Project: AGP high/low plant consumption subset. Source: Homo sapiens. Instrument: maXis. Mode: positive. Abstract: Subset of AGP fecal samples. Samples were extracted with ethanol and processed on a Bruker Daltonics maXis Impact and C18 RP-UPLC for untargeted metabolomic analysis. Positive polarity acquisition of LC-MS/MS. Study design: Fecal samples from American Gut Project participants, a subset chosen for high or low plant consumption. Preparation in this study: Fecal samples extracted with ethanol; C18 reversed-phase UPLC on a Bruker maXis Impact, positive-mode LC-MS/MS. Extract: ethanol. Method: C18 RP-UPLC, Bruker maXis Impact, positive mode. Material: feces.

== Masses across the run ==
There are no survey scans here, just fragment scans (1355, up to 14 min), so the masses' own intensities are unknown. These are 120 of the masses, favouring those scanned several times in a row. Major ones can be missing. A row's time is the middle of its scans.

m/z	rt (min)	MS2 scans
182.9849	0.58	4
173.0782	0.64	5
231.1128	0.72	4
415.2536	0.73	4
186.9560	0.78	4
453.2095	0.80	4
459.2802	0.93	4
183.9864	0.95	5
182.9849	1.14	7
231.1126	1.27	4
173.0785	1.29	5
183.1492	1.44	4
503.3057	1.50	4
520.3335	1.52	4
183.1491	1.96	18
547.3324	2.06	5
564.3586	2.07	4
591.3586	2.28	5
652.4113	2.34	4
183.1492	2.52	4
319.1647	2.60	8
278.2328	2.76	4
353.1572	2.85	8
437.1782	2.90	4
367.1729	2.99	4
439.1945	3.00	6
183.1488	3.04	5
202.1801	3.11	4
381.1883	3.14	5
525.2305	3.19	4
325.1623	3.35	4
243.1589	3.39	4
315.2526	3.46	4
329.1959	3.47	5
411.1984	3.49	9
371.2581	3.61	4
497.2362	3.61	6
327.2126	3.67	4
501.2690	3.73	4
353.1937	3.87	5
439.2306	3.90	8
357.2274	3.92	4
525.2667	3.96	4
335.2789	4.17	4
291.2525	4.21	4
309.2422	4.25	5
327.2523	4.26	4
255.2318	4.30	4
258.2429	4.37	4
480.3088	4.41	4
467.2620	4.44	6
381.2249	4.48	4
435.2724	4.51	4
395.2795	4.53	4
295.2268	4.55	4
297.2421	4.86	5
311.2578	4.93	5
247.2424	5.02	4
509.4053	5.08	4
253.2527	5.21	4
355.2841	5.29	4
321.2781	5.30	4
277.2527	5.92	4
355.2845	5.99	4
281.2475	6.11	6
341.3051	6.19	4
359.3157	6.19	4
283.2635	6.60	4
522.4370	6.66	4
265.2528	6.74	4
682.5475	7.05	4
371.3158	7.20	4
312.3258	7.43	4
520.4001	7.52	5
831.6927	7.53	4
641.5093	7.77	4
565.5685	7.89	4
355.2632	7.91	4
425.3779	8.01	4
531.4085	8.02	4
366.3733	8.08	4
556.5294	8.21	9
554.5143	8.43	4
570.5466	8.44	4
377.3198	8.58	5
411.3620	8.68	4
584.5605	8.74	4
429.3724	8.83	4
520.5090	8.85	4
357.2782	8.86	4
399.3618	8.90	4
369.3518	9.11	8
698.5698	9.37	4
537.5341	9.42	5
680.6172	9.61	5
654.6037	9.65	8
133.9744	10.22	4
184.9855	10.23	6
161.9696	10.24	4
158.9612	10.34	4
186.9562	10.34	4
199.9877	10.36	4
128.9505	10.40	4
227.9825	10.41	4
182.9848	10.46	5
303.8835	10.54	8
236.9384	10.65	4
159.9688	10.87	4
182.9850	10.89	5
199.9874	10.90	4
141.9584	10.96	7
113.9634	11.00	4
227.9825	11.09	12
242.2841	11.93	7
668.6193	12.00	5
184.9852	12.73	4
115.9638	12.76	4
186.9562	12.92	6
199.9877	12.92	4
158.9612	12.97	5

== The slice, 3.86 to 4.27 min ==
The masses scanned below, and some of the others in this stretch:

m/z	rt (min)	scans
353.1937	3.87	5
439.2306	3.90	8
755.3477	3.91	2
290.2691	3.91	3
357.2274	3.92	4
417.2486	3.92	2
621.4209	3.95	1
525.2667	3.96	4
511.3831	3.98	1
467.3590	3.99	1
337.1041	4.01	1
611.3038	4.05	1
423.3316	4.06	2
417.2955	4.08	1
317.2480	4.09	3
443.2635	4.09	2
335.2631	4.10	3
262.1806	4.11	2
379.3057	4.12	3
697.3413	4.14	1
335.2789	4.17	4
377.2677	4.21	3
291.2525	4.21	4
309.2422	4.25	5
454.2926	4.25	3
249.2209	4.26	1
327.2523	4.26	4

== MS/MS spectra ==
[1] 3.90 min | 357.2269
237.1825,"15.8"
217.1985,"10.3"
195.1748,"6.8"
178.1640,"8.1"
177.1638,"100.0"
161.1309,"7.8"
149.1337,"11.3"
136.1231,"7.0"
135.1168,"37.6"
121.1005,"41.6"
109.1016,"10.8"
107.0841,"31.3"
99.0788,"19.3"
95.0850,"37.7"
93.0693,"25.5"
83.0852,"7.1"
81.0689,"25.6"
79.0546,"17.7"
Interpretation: C19H33O6+; most likely C19H32O6 as [M+H]+. No structure assigned. (p = 0.96).
Peak formulas, by exact mass:
- 79.0546: C6H7+
- 81.0689: C6H9+
- 83.0852: C6H11+
- 93.0693: C7H9+
- 95.0850: C7H11+
- 109.1016: C8H13+
- 121.1005: C9H13+
- 135.1168: C10H15+
- 177.1638: C13H21+
- 195.1748: C13H23O+

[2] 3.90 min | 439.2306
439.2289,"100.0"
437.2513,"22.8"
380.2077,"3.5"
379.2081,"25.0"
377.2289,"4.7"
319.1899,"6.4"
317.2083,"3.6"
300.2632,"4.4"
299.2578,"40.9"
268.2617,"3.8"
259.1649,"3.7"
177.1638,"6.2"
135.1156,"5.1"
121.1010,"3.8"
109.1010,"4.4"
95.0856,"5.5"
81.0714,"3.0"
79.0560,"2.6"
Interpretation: C21H36NaO8+; most likely C21H36O8 as [M+Na]+. No structure assigned. (p = 0.97).
Peak formulas, by exact mass:
- 95.0856: C7H11+
- 109.1010: C8H13+
- 121.1010: C9H13+
- 135.1156: C10H15+
- 177.1638: C13H21+
- 299.2578: C18H35O3+
- 317.2083: C18H30NaO3+
- 319.1899: C19H27O4+
- 377.2289: C20H34NaO5+
- 379.2081: C19H32NaO6+
- 439.2289: C21H36NaO8+ precursor

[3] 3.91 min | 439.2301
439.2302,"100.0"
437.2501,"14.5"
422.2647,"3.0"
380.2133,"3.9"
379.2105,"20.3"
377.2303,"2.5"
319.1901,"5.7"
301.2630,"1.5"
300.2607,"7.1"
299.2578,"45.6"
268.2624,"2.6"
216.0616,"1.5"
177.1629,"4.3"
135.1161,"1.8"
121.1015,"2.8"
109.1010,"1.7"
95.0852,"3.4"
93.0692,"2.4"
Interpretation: C21H36NaO8+; most likely C21H36O8 as [M+Na]+. No structure assigned. (p = 0.98).
Peak formulas, by exact mass:
- 93.0692: C7H9+
- 95.0852: C7H11+
- 121.1015: C9H13+
- 177.1629: C13H21+
- 299.2578: C18H35O3+
- 319.1901: C19H27O4+
- 377.2303: C20H34NaO5+
- 379.2105: C21H31O6+
- 439.2302: C21H36NaO8+ precursor

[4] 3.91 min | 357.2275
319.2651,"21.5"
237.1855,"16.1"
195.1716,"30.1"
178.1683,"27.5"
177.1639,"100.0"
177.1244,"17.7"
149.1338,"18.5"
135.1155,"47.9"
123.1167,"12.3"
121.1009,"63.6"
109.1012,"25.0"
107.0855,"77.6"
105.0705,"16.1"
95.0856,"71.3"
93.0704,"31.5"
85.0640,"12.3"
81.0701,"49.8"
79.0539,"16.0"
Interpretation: C19H33O6+; most likely C19H32O6 as [M+H]+. No structure assigned. (p = 0.94).
Peak formulas, by exact mass:
- 79.0539: C6H7+
- 81.0701: C6H9+
- 85.0640: C5H9O+
- 93.0704: C7H9+
- 95.0856: C7H11+
- 105.0705: C8H9+
- 107.0855: C8H11+
- 109.1012: C8H13+
- 121.1009: C9H13+
- 123.1167: C9H15+
- 177.1639: C13H21+

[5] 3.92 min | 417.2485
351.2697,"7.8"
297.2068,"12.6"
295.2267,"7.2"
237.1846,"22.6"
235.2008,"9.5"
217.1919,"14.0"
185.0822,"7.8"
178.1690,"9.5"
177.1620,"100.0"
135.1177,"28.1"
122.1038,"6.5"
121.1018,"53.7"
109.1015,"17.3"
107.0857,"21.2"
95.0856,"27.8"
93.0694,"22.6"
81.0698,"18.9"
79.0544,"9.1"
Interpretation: Appears at about the same time as scan 2, and together they fit one molecule, C21H36O8, as [M+Na]+ there and [M+H]+ here. So this ion is probably C21H37O8+.
Peak formulas, by exact mass:
- 79.0544: C6H7+
- 81.0698: C6H9+
- 93.0694: C7H9+
- 95.0856: C7H11+
- 107.0857: C8H11+
- 109.1015: C8H13+
- 121.1018: C9H13+
- 237.1846: C15H25O2+
- 295.2267: C18H31O3+
- 297.2068: C17H29O4+

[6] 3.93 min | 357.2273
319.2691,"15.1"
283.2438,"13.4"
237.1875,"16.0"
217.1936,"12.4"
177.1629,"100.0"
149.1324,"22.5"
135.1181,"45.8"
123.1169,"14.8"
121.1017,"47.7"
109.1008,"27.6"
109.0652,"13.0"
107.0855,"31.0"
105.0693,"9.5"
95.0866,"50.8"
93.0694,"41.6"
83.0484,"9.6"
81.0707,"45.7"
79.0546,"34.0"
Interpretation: C19H33O6+; most likely C19H32O6 as [M+H]+. No structure assigned. (p = 0.93).
Peak formulas, by exact mass:
- 79.0546: C6H7+
- 83.0484: C5H7O+
- 93.0694: C7H9+
- 105.0693: C8H9+
- 107.0855: C8H11+
- 109.0652: C7H9O+
- 109.1008: C8H13+
- 121.1017: C9H13+
- 123.1169: C9H15+
- 149.1324: C11H17+
- 177.1629: C13H21+

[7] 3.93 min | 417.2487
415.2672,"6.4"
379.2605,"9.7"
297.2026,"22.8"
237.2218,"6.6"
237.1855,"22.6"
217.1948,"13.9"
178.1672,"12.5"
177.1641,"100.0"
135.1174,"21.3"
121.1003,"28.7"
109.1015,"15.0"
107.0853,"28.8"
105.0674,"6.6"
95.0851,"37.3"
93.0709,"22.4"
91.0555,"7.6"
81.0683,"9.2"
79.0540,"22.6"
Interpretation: Comes out with scan 2, and together they fit one molecule, C21H36O8, as [M+Na]+ there and [M+H]+ here. The ion is then C21H37O8+.
Peak formulas, by exact mass:
- 79.0540: C6H7+
- 95.0851: C7H11+
- 107.0853: C8H11+
- 109.1015: C8H13+
- 121.1003: C9H13+
- 135.1174: C10H15+
- 177.1641: C13H21+
- 217.1948: C16H25+
- 237.1855: C15H25O2+
- 237.2218: C16H29O+

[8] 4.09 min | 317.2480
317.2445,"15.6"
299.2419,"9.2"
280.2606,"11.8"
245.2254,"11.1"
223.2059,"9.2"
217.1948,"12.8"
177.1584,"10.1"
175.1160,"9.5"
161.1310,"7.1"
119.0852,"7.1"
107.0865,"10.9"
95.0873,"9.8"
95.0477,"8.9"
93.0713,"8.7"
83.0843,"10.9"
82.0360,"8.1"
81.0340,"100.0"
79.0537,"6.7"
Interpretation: Composition C21H33O2+; not identified further. (p = 0.95).
Peak formulas, by exact mass:
- 79.0537: C6H7+
- 81.0340: C5H5O+
- 119.0852: C9H11+
- 217.1948: C16H25+
- 223.2059: C15H27O+
- 245.2254: C18H29+
- 317.2445: C21H33O2+ precursor

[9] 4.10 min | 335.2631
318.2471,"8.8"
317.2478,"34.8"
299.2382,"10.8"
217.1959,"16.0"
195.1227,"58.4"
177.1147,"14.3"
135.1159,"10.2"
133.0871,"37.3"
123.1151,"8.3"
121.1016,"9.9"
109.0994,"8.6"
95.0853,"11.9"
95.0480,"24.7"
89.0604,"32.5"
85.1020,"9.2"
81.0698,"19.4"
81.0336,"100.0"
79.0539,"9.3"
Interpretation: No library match. No formula scored well. Fragments with one fitting formula: 135.1159 C10H15+, 121.1016 C9H13+, 95.0853 C7H11+, 81.0698 C6H9+, 81.0336 C5H5O+, 79.0539 C6H7+.

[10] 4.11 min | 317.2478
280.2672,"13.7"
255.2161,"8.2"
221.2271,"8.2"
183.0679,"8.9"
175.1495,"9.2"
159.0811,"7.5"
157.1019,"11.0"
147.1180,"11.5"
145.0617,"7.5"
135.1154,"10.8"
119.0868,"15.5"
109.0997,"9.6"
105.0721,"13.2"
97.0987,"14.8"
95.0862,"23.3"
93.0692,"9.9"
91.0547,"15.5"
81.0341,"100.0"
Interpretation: Composition C21H33O2+; not identified further. (p = 0.93).
Peak formulas, by exact mass:
- 81.0341: C5H5O+
- 91.0547: C7H7+
- 93.0692: C7H9+
- 95.0862: C7H11+
- 159.0811: C11H11O+
Ranked candidates for C21H32O2 [M+H]+:
- pregnenolone, CC(=O)C1CCC2C3CC=C4CC(O)CCC4(C)C3CCC12C: 0.07
- C=C1CCC2C(C)(C)CCCC2(C)C1CC(OC)c1ccoc1: 0.04
- other: 0.89

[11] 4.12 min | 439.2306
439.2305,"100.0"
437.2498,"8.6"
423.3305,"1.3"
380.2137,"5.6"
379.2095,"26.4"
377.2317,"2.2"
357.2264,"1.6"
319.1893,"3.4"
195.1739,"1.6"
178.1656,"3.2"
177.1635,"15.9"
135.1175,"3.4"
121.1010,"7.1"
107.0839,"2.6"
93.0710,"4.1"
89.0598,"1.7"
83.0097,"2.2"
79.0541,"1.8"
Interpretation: C21H36NaO8+; most likely C21H36O8 as [M+Na]+. No structure assigned. (p = 0.96).
Peak formulas, by exact mass:
- 79.0541: C6H7+
- 83.0097: C2H4NaO2+
- 89.0598: C4H9O2+
- 121.1010: C9H13+
- 135.1175: C10H15+
- 177.1635: C13H21+
- 195.1739: C13H23O+
- 319.1893: C19H27O4+
- 357.2264: C19H33O6+
- 379.2095: C19H32NaO6+
- 439.2305: C21H36NaO8+ precursor

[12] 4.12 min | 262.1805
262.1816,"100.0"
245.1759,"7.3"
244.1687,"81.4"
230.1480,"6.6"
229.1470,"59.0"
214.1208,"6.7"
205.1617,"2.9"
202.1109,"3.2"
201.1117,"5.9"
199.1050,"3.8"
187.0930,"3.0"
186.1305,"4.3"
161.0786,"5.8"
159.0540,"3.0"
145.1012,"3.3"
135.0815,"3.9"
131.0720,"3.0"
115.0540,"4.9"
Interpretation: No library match. No formula scored well. Precursor loses H2O to 244.1687. Fragments with one fitting formula: 115.0540 C9H7+.

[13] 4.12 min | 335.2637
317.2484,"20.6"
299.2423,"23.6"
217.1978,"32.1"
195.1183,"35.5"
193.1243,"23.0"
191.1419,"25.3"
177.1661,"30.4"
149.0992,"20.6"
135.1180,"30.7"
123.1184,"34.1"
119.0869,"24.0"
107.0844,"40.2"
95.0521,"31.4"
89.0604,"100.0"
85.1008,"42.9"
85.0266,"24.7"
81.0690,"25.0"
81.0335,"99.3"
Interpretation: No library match. No formula scored well. Precursor loses 2 H2O to 299.2423. Fragments with one fitting formula: 85.1008 C6H13+, 81.0690 C6H9+, 81.0335 C5H5O+.

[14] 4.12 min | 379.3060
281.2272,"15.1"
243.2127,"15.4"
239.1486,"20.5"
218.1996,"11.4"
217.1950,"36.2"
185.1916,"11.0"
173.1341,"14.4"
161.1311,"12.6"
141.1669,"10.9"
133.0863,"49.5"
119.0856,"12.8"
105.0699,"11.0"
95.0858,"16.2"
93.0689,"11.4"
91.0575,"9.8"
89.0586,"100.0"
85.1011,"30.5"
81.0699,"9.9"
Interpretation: C20H43O6+; most likely C20H42O6 as [M+H]+. No structure assigned. This scan alone may not settle the call. (p = 0.84).
Peak formulas, by exact mass:
- 81.0699: C6H9+
- 85.1011: C6H13+
- 89.0586: C4H9O2+
- 93.0689: C7H9+
- 95.0858: C7H11+
- 105.0699: C8H9+
- 119.0856: C9H11+
- 133.0863: C6H13O3+
- 239.1486: C10H23O6+
Ranked candidates for C20H42O6 [M+H]+:
- 2-[2-[2-[2-(2-decoxyethoxy)ethoxy]ethoxy]ethoxy]ethanol, CCCCCCCCCCOCCOCCOCCOCCOCCO: 0.27
- CC(C)CCCCCCCOCCOCCOCCOCCOCCO: 0.07
- CCCCCCC(C)CCOCCOCCOCCOCCOCCO: 0.06
- CCCCCCCC(C)COCCOCCOCCOCCOCCO: 0.03
- CCCCCC(C)CCCOCCOCCOCCOCCOCCO: 0.03
- other: 0.54

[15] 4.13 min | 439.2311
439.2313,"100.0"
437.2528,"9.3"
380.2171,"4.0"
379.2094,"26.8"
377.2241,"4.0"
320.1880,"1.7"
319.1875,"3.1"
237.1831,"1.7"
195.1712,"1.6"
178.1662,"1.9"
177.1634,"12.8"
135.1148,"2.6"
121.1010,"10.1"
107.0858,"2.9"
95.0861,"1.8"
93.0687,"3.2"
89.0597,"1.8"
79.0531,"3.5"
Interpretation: C21H36NaO8+; most likely C21H36O8 as [M+Na]+. No structure assigned. (p = 0.96). Likely class: Carboxylic acids and derivatives.
Peak formulas, by exact mass:
- 79.0531: C6H7+
- 89.0597: C4H9O2+
- 93.0687: C7H9+
- 95.0861: C7H11+
- 107.0858: C8H11+
- 121.1010: C9H13+
- 177.1634: C13H21+
- 195.1712: C11H24NaO+
- 237.1831: C13H26NaO2+
- 319.1875: C17H28NaO4+
- 379.2094: C19H32NaO6+
- 439.2313: C21H36NaO8+ precursor

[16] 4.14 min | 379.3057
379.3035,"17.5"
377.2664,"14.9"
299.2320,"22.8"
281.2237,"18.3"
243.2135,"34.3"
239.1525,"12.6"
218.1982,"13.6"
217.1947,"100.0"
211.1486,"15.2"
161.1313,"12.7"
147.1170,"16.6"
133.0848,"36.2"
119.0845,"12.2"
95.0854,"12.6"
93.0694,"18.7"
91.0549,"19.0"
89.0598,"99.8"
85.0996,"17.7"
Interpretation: C20H43O6+; most likely C20H42O6 as [M+H]+. No structure assigned. This scan alone may not settle the call. (p = 0.84).
Peak formulas, by exact mass:
- 89.0598: C4H9O2+
- 91.0549: C7H7+
- 93.0694: C7H9+
- 95.0854: C7H11+
- 119.0845: C9H11+
- 133.0848: C6H13O3+
- 147.1170: C11H15+
- 161.1313: C12H17+
- 379.3035: C20H43O6+ precursor
Ranked candidates for C20H42O6 [M+H]+:
- 2-[2-[2-[2-(2-decoxyethoxy)ethoxy]ethoxy]ethoxy]ethanol, CCCCCCCCCCOCCOCCOCCOCCOCCO: 0.27
- CC(C)CCCCCCCOCCOCCOCCOCCOCCO: 0.07
- CCCCCCC(C)CCOCCOCCOCCOCCOCCO: 0.06
- CCCCCCCC(C)COCCOCCOCCOCCOCCO: 0.03
- CCCCCC(C)CCCOCCOCCOCCOCCOCCO: 0.03
- other: 0.54

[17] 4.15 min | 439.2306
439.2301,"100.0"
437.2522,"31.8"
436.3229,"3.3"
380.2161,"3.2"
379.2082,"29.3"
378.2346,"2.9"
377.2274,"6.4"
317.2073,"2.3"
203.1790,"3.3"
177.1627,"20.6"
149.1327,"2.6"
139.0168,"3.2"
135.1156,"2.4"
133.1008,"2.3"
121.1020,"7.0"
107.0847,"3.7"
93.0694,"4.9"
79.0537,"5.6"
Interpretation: Tentative composition C21H36NaO8+. (p = 0.71).
Peak formulas, by exact mass:
- 79.0537: C6H7+
- 93.0694: C7H9+
- 107.0847: C8H11+
- 133.1008: C10H13+
- 135.1156: C10H15+
- 149.1327: C11H17+
- 177.1627: C13H21+
- 203.1790: C15H23+
- 317.2073: C18H30NaO3+
- 377.2274: C20H34NaO5+
- 379.2082: C19H32NaO6+
- 439.2301: C21H36NaO8+ precursor

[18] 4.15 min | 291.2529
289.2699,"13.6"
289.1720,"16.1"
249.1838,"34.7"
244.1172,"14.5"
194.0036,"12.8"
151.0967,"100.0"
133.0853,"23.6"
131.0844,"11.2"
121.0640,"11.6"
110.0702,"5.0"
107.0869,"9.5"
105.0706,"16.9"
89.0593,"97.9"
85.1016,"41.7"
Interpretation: C16H35O4+; most likely C16H34O4 as [M+H]+. No structure assigned. (p = 0.93). Likely class: Organooxygen compounds.
Peak formulas, by exact mass:
- 85.1016: C6H13+
- 105.0706: C8H9+
- 151.0967: C6H15O4+
Ranked candidates for C16H34O4 [M+H]+:
- 2-[2-(2-decoxyethoxy)ethoxy]ethanol, CCCCCCCCCCOCCOCCOCCO: 0.26
- 2-[2-[2-(8-methylnonoxy)ethoxy]ethoxy]ethanol, CC(C)CCCCCCCOCCOCCOCCO: 0.04
- other: 0.70

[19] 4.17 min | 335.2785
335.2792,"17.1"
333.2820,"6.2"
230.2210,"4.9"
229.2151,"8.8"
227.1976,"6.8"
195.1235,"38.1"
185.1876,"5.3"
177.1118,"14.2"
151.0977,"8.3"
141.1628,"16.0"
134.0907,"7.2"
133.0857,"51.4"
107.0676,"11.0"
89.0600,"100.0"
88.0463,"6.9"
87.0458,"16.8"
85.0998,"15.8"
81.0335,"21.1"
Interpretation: C18H39O5+; most likely C18H38O5 as [M+H]+. No structure assigned. This scan alone may not settle the call. (p = 0.89).
Peak formulas, by exact mass:
- 81.0335: C5H5O+
- 141.1628: C10H21+
- 229.2151: C14H29O2+
- 335.2792: C18H39O5+ precursor
Ranked candidates for C18H38O5 [M+H]+:
- 2-[2-[2-(2-decoxyethoxy)ethoxy]ethoxy]ethanol, CCCCCCCCCCOCCOCCOCCOCCO: 0.29
- 2-[2-[2-[2-(6-methylnonoxy)ethoxy]ethoxy]ethoxy]ethanol, CCCC(C)CCCCCOCCOCCOCCOCCO: 0.04
- 2-[2-[2-[2-(4-methylnonoxy)ethoxy]ethoxy]ethoxy]ethanol, CCCCCC(C)CCCOCCOCCOCCOCCO: 0.04
- 2-[2-[2-[2-(3-methylnonoxy)ethoxy]ethoxy]ethoxy]ethanol, CCCCCCC(C)CCOCCOCCOCCOCCO: 0.03
- 2-[2-[2-[2-(2-methylnonoxy)ethoxy]ethoxy]ethoxy]ethanol, CCCCCCCC(C)COCCOCCOCCOCCO: 0.03
- other: 0.57

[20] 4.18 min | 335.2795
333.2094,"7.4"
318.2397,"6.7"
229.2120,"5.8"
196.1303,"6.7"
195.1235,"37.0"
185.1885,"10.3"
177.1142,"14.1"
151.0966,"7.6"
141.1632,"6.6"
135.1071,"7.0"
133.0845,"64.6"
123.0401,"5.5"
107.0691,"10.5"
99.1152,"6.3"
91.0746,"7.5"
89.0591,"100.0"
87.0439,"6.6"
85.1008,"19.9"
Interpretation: C18H39O5+; most likely C18H38O5 as [M+H]+. No structure assigned. This scan alone may not settle the call. (p = 0.89).
Peak formulas, by exact mass:
- 85.1008: C6H13+
- 87.0439: C4H7O2+
- 91.0746: C4H11O2+
- 107.0691: C4H11O3+
- 141.1632: C10H21+
- 151.0966: C6H15O4+
Ranked candidates for C18H38O5 [M+H]+:
- 2-[2-[2-(2-decoxyethoxy)ethoxy]ethoxy]ethanol, CCCCCCCCCCOCCOCCOCCOCCO: 0.29
- 2-[2-[2-[2-(6-methylnonoxy)ethoxy]ethoxy]ethoxy]ethanol, CCCC(C)CCCCCOCCOCCOCCOCCO: 0.04
- 2-[2-[2-[2-(4-methylnonoxy)ethoxy]ethoxy]ethoxy]ethanol, CCCCCC(C)CCCOCCOCCOCCOCCO: 0.04
- 2-[2-[2-[2-(3-methylnonoxy)ethoxy]ethoxy]ethoxy]ethanol, CCCCCCC(C)CCOCCOCCOCCOCCO: 0.03
- 2-[2-[2-[2-(2-methylnonoxy)ethoxy]ethoxy]ethoxy]ethanol, CCCCCCCC(C)COCCOCCOCCOCCO: 0.03
- other: 0.57

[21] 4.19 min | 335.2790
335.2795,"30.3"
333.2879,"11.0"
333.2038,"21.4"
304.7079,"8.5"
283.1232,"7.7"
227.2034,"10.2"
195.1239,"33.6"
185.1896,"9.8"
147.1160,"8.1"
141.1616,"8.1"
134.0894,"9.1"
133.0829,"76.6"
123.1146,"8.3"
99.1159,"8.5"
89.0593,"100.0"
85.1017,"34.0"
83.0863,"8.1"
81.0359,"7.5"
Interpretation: Tentative composition C18H39O5+. This scan alone may not settle the call.

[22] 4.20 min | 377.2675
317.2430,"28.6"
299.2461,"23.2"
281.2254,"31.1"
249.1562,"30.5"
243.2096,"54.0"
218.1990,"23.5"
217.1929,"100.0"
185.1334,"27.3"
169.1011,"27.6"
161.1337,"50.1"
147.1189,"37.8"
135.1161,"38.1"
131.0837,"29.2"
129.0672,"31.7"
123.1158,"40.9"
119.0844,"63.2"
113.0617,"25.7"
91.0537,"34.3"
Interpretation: Tentative composition C23H37O4+. Much of the strong signal is not assigned to this ion.

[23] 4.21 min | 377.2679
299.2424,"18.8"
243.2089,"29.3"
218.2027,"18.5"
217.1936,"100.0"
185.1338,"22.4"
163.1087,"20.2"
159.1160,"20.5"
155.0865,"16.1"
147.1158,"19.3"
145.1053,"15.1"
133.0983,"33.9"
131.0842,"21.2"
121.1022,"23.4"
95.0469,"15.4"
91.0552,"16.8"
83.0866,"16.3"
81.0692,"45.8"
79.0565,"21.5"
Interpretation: Composition C23H37O4+; not identified further.

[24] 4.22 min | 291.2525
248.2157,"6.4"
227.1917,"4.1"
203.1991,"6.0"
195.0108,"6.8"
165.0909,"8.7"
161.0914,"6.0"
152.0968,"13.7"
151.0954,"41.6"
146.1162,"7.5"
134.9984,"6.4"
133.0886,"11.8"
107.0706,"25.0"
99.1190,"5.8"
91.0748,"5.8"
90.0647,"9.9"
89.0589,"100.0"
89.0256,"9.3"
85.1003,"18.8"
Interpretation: C16H35O4+; most likely C16H34O4 as [M+H]+. No structure assigned. This scan alone may not settle the call. (p = 0.85).
Peak formulas, by exact mass:
- 85.1003: C6H13+
- 91.0748: C4H11O2+
- 107.0706: C4H11O3+
- 151.0954: C6H15O4+
Ranked candidates for C16H34O4 [M+H]+:
- 2-[2-(2-decoxyethoxy)ethoxy]ethanol, CCCCCCCCCCOCCOCCOCCO: 0.35
- 2-[2-[2-(3-methylnonoxy)ethoxy]ethoxy]ethanol, CCCCCCC(C)CCOCCOCCOCCO: 0.03
- other: 0.62

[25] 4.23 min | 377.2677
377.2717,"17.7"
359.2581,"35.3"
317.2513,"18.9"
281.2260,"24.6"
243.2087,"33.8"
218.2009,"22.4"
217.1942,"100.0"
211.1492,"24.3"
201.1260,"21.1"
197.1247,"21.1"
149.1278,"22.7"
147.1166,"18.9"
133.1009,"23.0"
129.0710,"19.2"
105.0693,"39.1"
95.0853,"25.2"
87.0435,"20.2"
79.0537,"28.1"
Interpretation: Composition C23H37O4+; not identified further. (p = 0.97).
Peak formulas, by exact mass:
- 79.0537: C6H7+
- 87.0435: C4H7O2+
- 95.0853: C7H11+
- 105.0693: C8H9+
- 133.1009: C10H13+
- 147.1166: C11H15+
- 201.1260: C14H17O+
- 217.1942: C16H25+
- 281.2260: C21H29+
- 359.2581: C23H35O3+
- 377.2717: C23H37O4+ precursor
Ranked candidates for C23H36O4 [M+H]+:
- CC(=O)OCC(=O)C1CCC2C3CCC4CC(O)CCC4(C)C3CCC12C: 0.07
- CC(=O)C1(O)CCC2(C)C(CCC3C2CCC2(C)C3CCC23OCCO3)C1: 0.04
- CC12CCC3(CC1CCC1C2CCC2(C)C1CCC21OCCO1)OCCO3: 0.03
- CC(=O)OC1CCC2C3CCC4CCC5(CC4(C)C3CCC12C)OCCO5: 0.03
- other: 0.83

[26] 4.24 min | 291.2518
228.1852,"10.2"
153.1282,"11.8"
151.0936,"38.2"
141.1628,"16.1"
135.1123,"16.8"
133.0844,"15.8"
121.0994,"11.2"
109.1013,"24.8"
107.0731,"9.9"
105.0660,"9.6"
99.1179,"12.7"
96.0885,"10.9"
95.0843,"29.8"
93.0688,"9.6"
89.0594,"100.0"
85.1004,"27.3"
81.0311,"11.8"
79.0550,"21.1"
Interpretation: Tentative composition C16H35O4+. (p = 0.58). Likely class: Organooxygen compounds.
Peak formulas, by exact mass:
- 79.0550: C6H7+
- 85.1004: C6H13+
- 93.0688: C7H9+
- 109.1013: C8H13+
- 141.1628: C10H21+
Ranked candidates for C16H34O4 [M+H]+:
- 2-[2-(2-decoxyethoxy)ethoxy]ethanol, CCCCCCCCCCOCCOCCOCCO: 0.21
- other: 0.79

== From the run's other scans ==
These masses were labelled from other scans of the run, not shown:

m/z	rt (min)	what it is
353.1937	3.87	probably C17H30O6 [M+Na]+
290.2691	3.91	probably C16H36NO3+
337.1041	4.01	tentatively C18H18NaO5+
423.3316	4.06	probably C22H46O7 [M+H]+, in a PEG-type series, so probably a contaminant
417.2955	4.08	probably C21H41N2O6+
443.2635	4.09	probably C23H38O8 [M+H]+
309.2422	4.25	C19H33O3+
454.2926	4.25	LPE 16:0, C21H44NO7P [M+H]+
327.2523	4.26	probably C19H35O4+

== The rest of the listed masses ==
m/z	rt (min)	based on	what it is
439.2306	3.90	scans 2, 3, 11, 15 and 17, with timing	probably [M+Na]+ of the molecule that gives 417.2486 (C21H36O8)
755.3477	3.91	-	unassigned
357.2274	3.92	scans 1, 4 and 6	probably C19H32O6 [M+H]+
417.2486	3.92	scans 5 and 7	probably C21H36O8 [M+H]+
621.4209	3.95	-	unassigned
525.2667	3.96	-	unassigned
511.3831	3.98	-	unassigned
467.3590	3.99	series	likely a PEG-type polymer or detergent, one of a series with steps of C2H4O
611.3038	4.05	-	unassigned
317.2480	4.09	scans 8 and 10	C21H33O2+
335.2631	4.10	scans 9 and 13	unassigned
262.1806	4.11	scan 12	unassigned
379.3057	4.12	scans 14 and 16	probably C20H42O6 [M+H]+, in a PEG-type series, so probably a contaminant
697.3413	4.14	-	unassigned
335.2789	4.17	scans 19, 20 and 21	probably C18H38O5 [M+H]+, in a PEG-type series, so probably a contaminant
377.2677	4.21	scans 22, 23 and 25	tentatively C23H37O4+ (the spectrum may be mixed)
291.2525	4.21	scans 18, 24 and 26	probably C16H34O4 [M+H]+, in a PEG-type series, so probably a contaminant
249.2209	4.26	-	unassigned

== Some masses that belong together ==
- At 3.92 min, 2 masses probably come from one molecule, C21H36O8: 417.2486 [M+H]+ and 439.2306 [M+Na]+.